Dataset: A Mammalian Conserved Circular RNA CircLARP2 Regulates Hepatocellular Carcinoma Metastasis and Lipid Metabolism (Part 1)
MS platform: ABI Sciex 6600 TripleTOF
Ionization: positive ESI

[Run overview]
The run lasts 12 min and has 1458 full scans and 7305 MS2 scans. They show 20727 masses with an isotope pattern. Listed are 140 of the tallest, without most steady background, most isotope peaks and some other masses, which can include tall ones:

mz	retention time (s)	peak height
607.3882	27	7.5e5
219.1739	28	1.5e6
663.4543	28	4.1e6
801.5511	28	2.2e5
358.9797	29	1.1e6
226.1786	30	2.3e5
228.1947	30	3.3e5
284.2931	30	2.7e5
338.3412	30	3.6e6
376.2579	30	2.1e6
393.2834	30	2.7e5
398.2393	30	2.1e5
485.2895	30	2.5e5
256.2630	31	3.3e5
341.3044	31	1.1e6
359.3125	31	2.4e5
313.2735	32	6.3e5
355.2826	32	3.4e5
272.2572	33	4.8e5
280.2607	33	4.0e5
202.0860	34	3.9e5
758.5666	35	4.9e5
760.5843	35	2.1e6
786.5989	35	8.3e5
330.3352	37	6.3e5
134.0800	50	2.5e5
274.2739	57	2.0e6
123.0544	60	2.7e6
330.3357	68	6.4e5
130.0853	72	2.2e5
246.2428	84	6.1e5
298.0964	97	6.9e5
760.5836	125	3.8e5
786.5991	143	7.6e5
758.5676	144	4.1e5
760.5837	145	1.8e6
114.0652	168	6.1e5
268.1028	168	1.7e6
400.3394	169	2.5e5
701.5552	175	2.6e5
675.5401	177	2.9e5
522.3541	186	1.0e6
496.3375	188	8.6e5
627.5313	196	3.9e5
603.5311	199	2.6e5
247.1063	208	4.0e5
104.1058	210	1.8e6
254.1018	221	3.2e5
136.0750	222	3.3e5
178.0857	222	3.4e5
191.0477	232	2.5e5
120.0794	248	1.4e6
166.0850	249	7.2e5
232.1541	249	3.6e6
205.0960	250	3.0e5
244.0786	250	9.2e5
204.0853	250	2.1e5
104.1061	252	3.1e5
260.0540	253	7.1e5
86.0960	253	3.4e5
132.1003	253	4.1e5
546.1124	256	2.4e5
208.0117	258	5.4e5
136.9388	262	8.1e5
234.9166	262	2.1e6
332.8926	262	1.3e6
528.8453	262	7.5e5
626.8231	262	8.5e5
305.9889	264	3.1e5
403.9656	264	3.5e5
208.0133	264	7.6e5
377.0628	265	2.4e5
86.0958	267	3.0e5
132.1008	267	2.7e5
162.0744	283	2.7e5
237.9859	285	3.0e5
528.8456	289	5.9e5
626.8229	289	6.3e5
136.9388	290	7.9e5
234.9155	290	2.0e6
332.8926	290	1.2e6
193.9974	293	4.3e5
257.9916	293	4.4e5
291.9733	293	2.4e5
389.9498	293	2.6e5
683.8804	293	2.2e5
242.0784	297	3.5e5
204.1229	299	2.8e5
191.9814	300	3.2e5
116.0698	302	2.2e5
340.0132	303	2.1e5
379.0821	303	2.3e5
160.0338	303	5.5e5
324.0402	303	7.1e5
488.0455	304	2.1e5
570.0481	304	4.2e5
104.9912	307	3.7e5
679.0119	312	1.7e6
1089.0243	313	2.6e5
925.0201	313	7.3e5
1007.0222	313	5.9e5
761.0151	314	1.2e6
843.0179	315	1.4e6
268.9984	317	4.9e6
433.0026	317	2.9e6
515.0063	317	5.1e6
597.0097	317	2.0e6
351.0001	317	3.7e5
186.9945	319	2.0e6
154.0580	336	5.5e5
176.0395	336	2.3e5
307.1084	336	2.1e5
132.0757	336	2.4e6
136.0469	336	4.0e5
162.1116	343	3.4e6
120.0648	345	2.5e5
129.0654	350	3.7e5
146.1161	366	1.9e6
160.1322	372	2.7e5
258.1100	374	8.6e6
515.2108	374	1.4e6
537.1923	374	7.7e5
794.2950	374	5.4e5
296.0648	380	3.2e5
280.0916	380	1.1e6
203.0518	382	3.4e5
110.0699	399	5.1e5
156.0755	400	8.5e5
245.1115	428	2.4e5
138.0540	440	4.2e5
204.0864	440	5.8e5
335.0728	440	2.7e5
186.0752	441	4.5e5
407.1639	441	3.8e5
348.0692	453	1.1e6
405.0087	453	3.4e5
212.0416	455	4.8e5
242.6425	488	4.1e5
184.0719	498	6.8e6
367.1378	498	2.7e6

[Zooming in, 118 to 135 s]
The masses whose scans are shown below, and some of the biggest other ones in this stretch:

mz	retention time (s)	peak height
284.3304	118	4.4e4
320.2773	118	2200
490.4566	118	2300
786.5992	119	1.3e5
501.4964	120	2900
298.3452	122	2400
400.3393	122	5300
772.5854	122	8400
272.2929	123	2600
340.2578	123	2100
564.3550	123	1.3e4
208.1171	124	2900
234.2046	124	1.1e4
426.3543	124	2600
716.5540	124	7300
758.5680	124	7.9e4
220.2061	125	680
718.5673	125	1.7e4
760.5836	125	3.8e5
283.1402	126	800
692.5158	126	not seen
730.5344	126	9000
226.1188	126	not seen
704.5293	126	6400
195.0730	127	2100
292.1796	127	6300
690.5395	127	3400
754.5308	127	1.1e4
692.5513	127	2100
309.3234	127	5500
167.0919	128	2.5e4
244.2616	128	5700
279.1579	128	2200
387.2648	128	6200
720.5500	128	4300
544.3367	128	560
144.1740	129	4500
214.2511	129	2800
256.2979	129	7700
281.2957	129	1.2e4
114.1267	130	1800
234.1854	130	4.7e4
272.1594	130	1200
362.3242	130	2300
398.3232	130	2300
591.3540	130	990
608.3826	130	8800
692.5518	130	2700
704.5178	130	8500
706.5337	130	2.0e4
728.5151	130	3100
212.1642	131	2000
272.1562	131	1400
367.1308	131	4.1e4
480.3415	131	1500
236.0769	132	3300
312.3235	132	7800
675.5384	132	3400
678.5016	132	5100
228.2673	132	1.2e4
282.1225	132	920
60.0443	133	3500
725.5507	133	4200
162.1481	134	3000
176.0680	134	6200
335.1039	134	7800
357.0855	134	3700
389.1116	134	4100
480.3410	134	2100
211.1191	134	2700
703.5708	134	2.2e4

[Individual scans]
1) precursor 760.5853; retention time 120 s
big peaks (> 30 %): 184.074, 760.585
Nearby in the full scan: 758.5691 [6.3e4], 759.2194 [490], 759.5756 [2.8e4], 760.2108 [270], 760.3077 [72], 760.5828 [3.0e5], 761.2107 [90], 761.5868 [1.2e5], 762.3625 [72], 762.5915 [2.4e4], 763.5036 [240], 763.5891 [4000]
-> Likely formula C42H82NO8P ([M+H]+, ion C42H83NO8P+). Confidence 0.90. Class: Glycerophospholipids. This scan alone may not settle the call.

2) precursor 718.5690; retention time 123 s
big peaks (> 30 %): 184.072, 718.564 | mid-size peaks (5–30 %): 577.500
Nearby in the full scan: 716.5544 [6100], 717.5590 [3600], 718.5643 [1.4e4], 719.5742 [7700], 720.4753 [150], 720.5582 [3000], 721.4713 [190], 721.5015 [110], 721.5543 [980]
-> [M+H]+ of PC O-32:1, C40H80NO7P (rule-based lipid annotation). Sum composition; the individual chains are not resolved.
Peaks: 184.072: C5H15NO4P+

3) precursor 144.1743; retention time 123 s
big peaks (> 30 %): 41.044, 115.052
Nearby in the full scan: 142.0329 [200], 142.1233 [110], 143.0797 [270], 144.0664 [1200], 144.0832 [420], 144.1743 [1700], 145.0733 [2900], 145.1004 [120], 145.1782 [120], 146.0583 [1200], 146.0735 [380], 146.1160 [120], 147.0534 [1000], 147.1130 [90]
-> Composition C9H22N+; not identified further. This scan alone may not settle the call. The spectrum may be mixed.

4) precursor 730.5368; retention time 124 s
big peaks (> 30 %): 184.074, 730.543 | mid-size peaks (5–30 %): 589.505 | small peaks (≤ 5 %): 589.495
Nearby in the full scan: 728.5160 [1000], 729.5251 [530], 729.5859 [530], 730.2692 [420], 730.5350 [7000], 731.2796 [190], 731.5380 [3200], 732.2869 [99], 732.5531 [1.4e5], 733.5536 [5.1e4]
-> [M+H]+ of PC 32:2, C40H76NO8P (rule-based lipid annotation).
Peaks: 730.543: C40H77NO8P+ precursor; 589.495: C34H70O5P+

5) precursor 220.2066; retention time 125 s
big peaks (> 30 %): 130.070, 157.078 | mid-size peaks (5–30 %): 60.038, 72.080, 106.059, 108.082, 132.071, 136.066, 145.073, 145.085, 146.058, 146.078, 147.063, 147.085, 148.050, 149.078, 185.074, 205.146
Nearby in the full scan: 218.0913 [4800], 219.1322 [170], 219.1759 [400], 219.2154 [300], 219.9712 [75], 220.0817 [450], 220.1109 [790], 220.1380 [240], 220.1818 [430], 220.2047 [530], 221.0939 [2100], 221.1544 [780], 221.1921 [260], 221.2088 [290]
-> Fragments with one fitting formula: 108.082 C7H10N+, 72.080 C4H10N+. The spectrum may be mixed.

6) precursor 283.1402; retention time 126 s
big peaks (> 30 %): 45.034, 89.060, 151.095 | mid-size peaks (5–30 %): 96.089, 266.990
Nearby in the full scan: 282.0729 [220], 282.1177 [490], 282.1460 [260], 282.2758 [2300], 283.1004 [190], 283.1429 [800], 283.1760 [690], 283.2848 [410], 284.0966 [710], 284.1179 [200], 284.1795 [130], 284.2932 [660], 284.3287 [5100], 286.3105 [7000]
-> Fragments with one fitting formula: 89.060 C4H9O2+, 45.034 C2H5O+. Candidate ion formulas, none certain: C11H23O8+ 0.21. The spectrum may be mixed.

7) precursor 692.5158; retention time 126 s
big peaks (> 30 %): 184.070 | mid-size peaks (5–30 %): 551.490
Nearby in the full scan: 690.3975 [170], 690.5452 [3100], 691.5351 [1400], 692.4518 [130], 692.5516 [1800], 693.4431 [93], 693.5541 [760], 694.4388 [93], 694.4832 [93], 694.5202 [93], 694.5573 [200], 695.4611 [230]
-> Best ion formula, uncertain: C37H75NO8P+. This scan alone may not settle the call.

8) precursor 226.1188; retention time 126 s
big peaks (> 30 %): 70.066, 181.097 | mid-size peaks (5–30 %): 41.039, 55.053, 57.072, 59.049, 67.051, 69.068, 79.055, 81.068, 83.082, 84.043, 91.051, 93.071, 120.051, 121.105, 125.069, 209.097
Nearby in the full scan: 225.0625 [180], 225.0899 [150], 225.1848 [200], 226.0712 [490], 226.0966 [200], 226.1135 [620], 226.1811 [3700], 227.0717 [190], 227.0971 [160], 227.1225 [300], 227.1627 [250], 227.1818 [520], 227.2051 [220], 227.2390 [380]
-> Best ion formula, uncertain: C10H16N3O3+. This spectrum alone may not be enough to confirm it. Confidence 0.57.
Peaks: 181.097: C9H13N2O2+ (CH3NO lost); 93.071: C7H9+; 91.051: C2H7N2O2+; 84.043: C4H6NO+; 81.068: C6H9+; 79.055: C6H7+; 70.066: C4H8N+; 69.068: C5H9+; 59.049: C3H7O+; 55.053: C4H7+; 41.039: C3H5+

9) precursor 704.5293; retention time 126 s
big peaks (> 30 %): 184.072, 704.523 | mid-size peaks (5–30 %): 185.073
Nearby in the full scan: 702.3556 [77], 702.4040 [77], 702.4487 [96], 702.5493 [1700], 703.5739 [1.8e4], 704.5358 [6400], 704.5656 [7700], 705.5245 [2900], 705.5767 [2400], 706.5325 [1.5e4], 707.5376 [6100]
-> Likely formula C38H74NO8P ([M+H]+, ion C38H75NO8P+). Confidence 1.00. Class: Glycerophospholipids.
Peaks: 704.523: C38H75NO8P+ precursor; 184.072: C5H15NO4P+

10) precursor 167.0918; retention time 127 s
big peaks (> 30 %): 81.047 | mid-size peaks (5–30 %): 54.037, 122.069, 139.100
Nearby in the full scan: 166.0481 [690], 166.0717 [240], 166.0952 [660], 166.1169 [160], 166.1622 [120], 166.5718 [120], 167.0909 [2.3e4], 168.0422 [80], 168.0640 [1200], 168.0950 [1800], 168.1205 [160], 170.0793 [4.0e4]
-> Composition C7H11N4O+; not identified further. This scan alone may not settle the call. Some main peaks are unassigned, so the spectrum may be mixed.

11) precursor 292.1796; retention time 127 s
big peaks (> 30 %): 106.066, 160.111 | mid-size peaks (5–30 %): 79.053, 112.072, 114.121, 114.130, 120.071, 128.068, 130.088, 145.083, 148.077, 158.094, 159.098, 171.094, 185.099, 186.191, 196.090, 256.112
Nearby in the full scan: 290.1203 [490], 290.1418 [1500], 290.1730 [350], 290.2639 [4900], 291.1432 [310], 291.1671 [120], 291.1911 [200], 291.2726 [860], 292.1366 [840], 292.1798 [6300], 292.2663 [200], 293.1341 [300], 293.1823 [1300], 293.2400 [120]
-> [M]+ of C19H22N3; best candidate, uncertain: CN(N=CC1=[N+](C)c2ccccc2C1(C)C)c1ccccc1. This scan alone may not settle the call. Confidence 0.65.
Chance of each structure for C19H22N3 [M]+: CN(N=CC1=[N+](C)c2ccccc2C1(C)C)c1ccccc1 (0.65); something else (0.35)
Peaks: 160.111: C11H14N+; 106.066: C7H8N+; 79.053: C6H7+

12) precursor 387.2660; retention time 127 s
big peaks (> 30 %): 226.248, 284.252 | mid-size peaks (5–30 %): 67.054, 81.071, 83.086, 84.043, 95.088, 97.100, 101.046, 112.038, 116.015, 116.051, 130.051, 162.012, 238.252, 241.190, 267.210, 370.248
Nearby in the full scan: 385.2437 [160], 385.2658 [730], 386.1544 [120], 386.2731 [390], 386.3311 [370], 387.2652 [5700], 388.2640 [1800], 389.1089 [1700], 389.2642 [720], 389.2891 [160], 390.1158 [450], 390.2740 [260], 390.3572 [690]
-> Fragments with one fitting formula: 97.100 C7H13+, 83.086 C6H11+, 81.071 C6H9+.

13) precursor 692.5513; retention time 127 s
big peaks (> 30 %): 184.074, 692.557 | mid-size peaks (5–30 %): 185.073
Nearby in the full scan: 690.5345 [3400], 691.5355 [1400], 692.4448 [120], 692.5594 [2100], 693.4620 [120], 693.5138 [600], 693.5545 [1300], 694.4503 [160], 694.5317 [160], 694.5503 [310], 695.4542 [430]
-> Best ion formula, uncertain: C38H77NO7P+. What was isolated is the M+2 isotope of that ion. Confidence 0.55.

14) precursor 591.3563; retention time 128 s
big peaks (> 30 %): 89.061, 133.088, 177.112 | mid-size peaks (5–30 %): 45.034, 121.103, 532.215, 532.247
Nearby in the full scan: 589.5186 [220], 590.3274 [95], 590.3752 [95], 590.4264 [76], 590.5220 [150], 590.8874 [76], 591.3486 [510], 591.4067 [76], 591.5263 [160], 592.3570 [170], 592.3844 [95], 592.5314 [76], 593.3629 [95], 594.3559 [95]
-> Composition C26H55O14+; not identified further. This scan alone may not settle the call. Some main peaks are unassigned, so the spectrum may be mixed.

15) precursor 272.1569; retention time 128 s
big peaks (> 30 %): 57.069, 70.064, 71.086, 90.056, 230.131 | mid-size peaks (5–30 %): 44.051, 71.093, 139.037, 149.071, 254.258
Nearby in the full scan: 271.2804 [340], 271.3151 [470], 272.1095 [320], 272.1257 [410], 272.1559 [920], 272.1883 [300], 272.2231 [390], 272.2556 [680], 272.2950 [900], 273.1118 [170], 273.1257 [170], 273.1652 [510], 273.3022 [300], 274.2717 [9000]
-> Fragments with one fitting formula: 71.086 C5H11+, 70.064 C4H8N+, 57.069 C4H9+, 44.051 C2H6N+. The spectrum may be mixed.

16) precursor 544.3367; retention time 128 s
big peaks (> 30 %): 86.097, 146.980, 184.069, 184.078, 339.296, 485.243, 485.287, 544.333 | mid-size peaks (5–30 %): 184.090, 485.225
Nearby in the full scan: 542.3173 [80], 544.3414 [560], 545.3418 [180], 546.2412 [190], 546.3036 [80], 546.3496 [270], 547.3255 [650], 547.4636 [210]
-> Best ion formula, uncertain: C28H51NO7P+. This scan alone may not settle the call.

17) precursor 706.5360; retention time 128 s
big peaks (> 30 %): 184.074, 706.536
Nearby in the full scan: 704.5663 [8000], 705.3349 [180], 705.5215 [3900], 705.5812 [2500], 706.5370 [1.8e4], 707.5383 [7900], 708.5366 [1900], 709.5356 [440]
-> Likely formula C38H76NO8P ([M+H]+, ion C38H77NO8P+). Confidence 0.97. Class: Glycerophospholipids.

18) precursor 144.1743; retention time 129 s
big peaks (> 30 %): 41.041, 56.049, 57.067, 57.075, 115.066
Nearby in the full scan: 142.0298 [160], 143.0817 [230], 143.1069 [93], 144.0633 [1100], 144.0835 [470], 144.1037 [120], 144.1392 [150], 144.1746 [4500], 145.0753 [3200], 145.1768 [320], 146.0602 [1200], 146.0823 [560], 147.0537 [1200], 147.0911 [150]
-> Composition C9H22N+; not identified further. This scan alone may not settle the call. Some main peaks are unassigned, so the spectrum may be mixed.

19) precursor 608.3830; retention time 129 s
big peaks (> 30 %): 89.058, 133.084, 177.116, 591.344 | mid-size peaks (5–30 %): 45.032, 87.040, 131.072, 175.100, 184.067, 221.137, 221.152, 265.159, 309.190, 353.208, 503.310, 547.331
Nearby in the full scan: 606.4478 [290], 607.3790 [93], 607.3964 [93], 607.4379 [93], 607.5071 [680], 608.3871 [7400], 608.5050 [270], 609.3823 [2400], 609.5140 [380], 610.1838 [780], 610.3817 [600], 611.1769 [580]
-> Best ion formula, uncertain: C26H58NO14+. Confidence 0.82. Class: Organooxygen compounds.
Peaks: 547.331: C24H51O13+ (C2H7NO lost); 309.190: C14H29O7+; 265.159: C19H21O+; 221.152: C14H21O2+; 221.137: C10H21O5+; 133.084: C6H13O3+; 45.032: C2H5O+

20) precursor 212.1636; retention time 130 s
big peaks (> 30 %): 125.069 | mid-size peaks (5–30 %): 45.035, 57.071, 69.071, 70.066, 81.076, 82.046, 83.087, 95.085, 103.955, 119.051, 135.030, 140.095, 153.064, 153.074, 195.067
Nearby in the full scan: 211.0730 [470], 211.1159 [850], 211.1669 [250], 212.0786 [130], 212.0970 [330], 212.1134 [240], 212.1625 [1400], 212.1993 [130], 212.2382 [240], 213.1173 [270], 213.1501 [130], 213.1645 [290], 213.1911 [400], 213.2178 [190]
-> Best ion formula, uncertain: C12H22NO2+. This spectrum alone may not be enough to confirm it. Some main peaks are unassigned, so the spectrum may be mixed.

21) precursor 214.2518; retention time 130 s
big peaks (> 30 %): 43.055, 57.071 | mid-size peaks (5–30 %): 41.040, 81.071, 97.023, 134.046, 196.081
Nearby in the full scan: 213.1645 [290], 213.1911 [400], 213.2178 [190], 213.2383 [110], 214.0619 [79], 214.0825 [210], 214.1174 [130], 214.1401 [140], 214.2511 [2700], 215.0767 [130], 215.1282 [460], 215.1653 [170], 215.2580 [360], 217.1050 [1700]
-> Composition C14H32N+; not identified further. Confidence 1.00. Class: Organonitrogen compounds.
Peaks: 57.071: C4H9+; 43.055: C3H7+

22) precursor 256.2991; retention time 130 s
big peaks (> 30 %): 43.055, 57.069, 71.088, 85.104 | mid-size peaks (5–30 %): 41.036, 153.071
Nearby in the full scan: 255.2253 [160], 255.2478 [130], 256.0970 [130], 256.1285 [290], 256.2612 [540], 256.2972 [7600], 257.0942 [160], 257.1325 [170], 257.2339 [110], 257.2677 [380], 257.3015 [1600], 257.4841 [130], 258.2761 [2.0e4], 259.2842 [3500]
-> Fragments with one fitting formula: 57.069 C4H9+, 43.055 C3H7+.

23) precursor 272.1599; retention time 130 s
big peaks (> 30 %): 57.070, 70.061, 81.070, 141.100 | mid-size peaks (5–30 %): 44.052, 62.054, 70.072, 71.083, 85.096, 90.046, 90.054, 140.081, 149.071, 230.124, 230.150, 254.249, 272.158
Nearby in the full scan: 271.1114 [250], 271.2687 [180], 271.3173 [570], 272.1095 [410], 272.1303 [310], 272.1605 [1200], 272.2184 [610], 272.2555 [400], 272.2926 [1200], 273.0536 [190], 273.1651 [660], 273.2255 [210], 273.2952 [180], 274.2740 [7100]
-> Fragments with one fitting formula: 90.054 C3H8NO2+, 81.070 C6H9+, 57.070 C4H9+. The spectrum may be mixed.

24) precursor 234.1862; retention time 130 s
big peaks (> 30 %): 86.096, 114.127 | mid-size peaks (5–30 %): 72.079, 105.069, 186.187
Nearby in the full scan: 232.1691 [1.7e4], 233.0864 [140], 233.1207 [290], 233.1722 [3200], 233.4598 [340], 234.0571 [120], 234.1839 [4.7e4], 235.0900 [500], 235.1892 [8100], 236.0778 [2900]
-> Candidate ion formulas, none certain: C15H24NO+ 0.52. Top candidate: [M+H]+ of C15H23NO. Under C15H24NO+: fragment formulas: 114.127 C7H16N+, 105.069 C8H9+, 86.096 C5H12N+.

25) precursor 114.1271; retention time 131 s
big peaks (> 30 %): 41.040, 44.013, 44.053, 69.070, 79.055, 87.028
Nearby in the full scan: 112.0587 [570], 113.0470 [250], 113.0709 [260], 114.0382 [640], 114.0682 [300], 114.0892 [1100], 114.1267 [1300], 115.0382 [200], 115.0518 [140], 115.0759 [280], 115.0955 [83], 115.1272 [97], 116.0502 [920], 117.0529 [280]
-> Best ion formula, uncertain: C7H16N+. Some main peaks are unassigned, so the spectrum may be mixed. The spectrum may be mixed.

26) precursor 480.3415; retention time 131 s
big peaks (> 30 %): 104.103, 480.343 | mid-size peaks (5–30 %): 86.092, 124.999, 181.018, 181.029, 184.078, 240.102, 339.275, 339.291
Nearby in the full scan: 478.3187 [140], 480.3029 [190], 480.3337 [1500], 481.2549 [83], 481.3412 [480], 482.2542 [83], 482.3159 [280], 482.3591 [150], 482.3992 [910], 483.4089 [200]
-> Likely formula C24H50NO6P ([M+H]+, ion C24H51NO6P+).

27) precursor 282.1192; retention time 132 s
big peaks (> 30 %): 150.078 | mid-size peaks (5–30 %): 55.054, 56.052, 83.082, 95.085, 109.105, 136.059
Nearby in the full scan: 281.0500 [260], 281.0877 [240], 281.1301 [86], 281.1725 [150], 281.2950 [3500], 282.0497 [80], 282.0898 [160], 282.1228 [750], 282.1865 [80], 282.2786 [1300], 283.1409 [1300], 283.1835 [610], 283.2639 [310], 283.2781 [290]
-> Composition C11H16N5O4+; not identified further. Confidence 0.96.
Peaks: 150.078: C6H8N5+; 136.059: C4H10NO4+; 95.085: C7H11+; 55.054: C4H7+

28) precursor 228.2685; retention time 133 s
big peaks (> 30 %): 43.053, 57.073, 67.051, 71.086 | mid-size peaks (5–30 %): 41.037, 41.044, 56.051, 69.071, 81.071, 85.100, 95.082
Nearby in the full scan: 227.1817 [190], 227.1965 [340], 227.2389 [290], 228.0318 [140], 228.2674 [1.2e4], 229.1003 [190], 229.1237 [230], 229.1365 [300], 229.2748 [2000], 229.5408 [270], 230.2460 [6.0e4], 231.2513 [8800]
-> Fragments with one fitting formula: 85.100 C6H13+, 71.086 C5H11+.

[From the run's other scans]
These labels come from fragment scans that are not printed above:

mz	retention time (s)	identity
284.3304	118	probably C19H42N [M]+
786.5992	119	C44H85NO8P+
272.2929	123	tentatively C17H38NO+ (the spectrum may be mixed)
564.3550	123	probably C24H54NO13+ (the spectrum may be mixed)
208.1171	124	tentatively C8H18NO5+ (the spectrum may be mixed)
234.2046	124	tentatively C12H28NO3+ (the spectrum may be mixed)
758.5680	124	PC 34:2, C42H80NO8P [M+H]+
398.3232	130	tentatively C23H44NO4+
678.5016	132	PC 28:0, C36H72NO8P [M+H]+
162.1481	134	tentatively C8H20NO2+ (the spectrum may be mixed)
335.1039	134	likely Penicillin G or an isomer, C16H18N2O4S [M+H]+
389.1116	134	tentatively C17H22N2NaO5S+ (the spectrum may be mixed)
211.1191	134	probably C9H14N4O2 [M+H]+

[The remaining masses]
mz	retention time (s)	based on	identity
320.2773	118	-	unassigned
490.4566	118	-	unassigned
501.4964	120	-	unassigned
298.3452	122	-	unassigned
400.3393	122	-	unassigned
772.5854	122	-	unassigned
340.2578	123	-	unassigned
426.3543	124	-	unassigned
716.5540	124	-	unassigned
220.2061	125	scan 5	unassigned
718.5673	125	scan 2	PC O-32:1, C40H80NO7P [M+H]+
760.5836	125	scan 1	probably C42H82NO8P [M+H]+
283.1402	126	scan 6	unassigned
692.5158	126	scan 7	tentatively C37H75NO8P+ (not in the survey scan, so doubtful)
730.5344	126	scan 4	PC 32:2, C40H76NO8P [M+H]+
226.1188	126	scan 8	tentatively C10H16N3O3+ (not in the survey scan, so doubtful)
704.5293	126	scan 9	probably C38H74NO8P [M+H]+
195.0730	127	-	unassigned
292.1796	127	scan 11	tentatively CN(N=CC1=[N+](C)c2ccccc2C1(C)C)c1ccccc1, C19H22N3 [M]+
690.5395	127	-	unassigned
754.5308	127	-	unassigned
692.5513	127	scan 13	perhaps an isotope peak of C38H77NO7P+
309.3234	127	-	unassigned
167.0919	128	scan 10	probably C7H11N4O+ (the spectrum may be mixed)
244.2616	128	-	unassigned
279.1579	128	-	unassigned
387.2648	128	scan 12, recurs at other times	unassigned (perhaps background, or a peak's tail)
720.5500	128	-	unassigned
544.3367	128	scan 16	tentatively C28H51NO7P+
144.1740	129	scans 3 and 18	probably C9H22N+ (the spectrum may be mixed)
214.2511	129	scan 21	C14H32N+
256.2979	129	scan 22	unassigned
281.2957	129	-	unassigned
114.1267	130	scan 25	tentatively C7H16N+ (the spectrum may be mixed)
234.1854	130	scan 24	unassigned
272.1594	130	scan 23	unassigned
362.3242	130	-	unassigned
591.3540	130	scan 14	probably C26H55O14+ (the spectrum may be mixed)
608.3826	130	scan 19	tentatively C26H58NO14+
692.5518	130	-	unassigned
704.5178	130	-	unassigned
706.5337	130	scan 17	probably C38H76NO8P [M+H]+
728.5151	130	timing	probably [M+Na]+ of the molecule that gives 706.5337 (C38H76NO8P)
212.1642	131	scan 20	tentatively C12H22NO2+ (the spectrum may be mixed)
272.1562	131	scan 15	unassigned
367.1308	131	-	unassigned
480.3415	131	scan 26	probably C24H50NO6P [M+H]+
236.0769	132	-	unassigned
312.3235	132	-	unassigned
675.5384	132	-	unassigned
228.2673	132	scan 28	unassigned
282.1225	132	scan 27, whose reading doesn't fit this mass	unassigned
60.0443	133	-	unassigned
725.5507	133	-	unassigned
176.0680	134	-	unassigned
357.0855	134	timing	probably [M+Na]+ of the molecule that gives 335.1039 (likely Penicillin G or an isomer)
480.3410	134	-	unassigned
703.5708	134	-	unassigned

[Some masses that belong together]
- At 130 s, 2 masses probably come from one molecule, C38H76NO8P: 706.5337 [M+H]+ and 728.5151 [M+Na]+.
- At 134 s, 2 masses probably come from one molecule, likely Penicillin G or an isomer (C16H18N2O4S): 335.1039 [M+H]+ and 357.0855 [M+Na]+.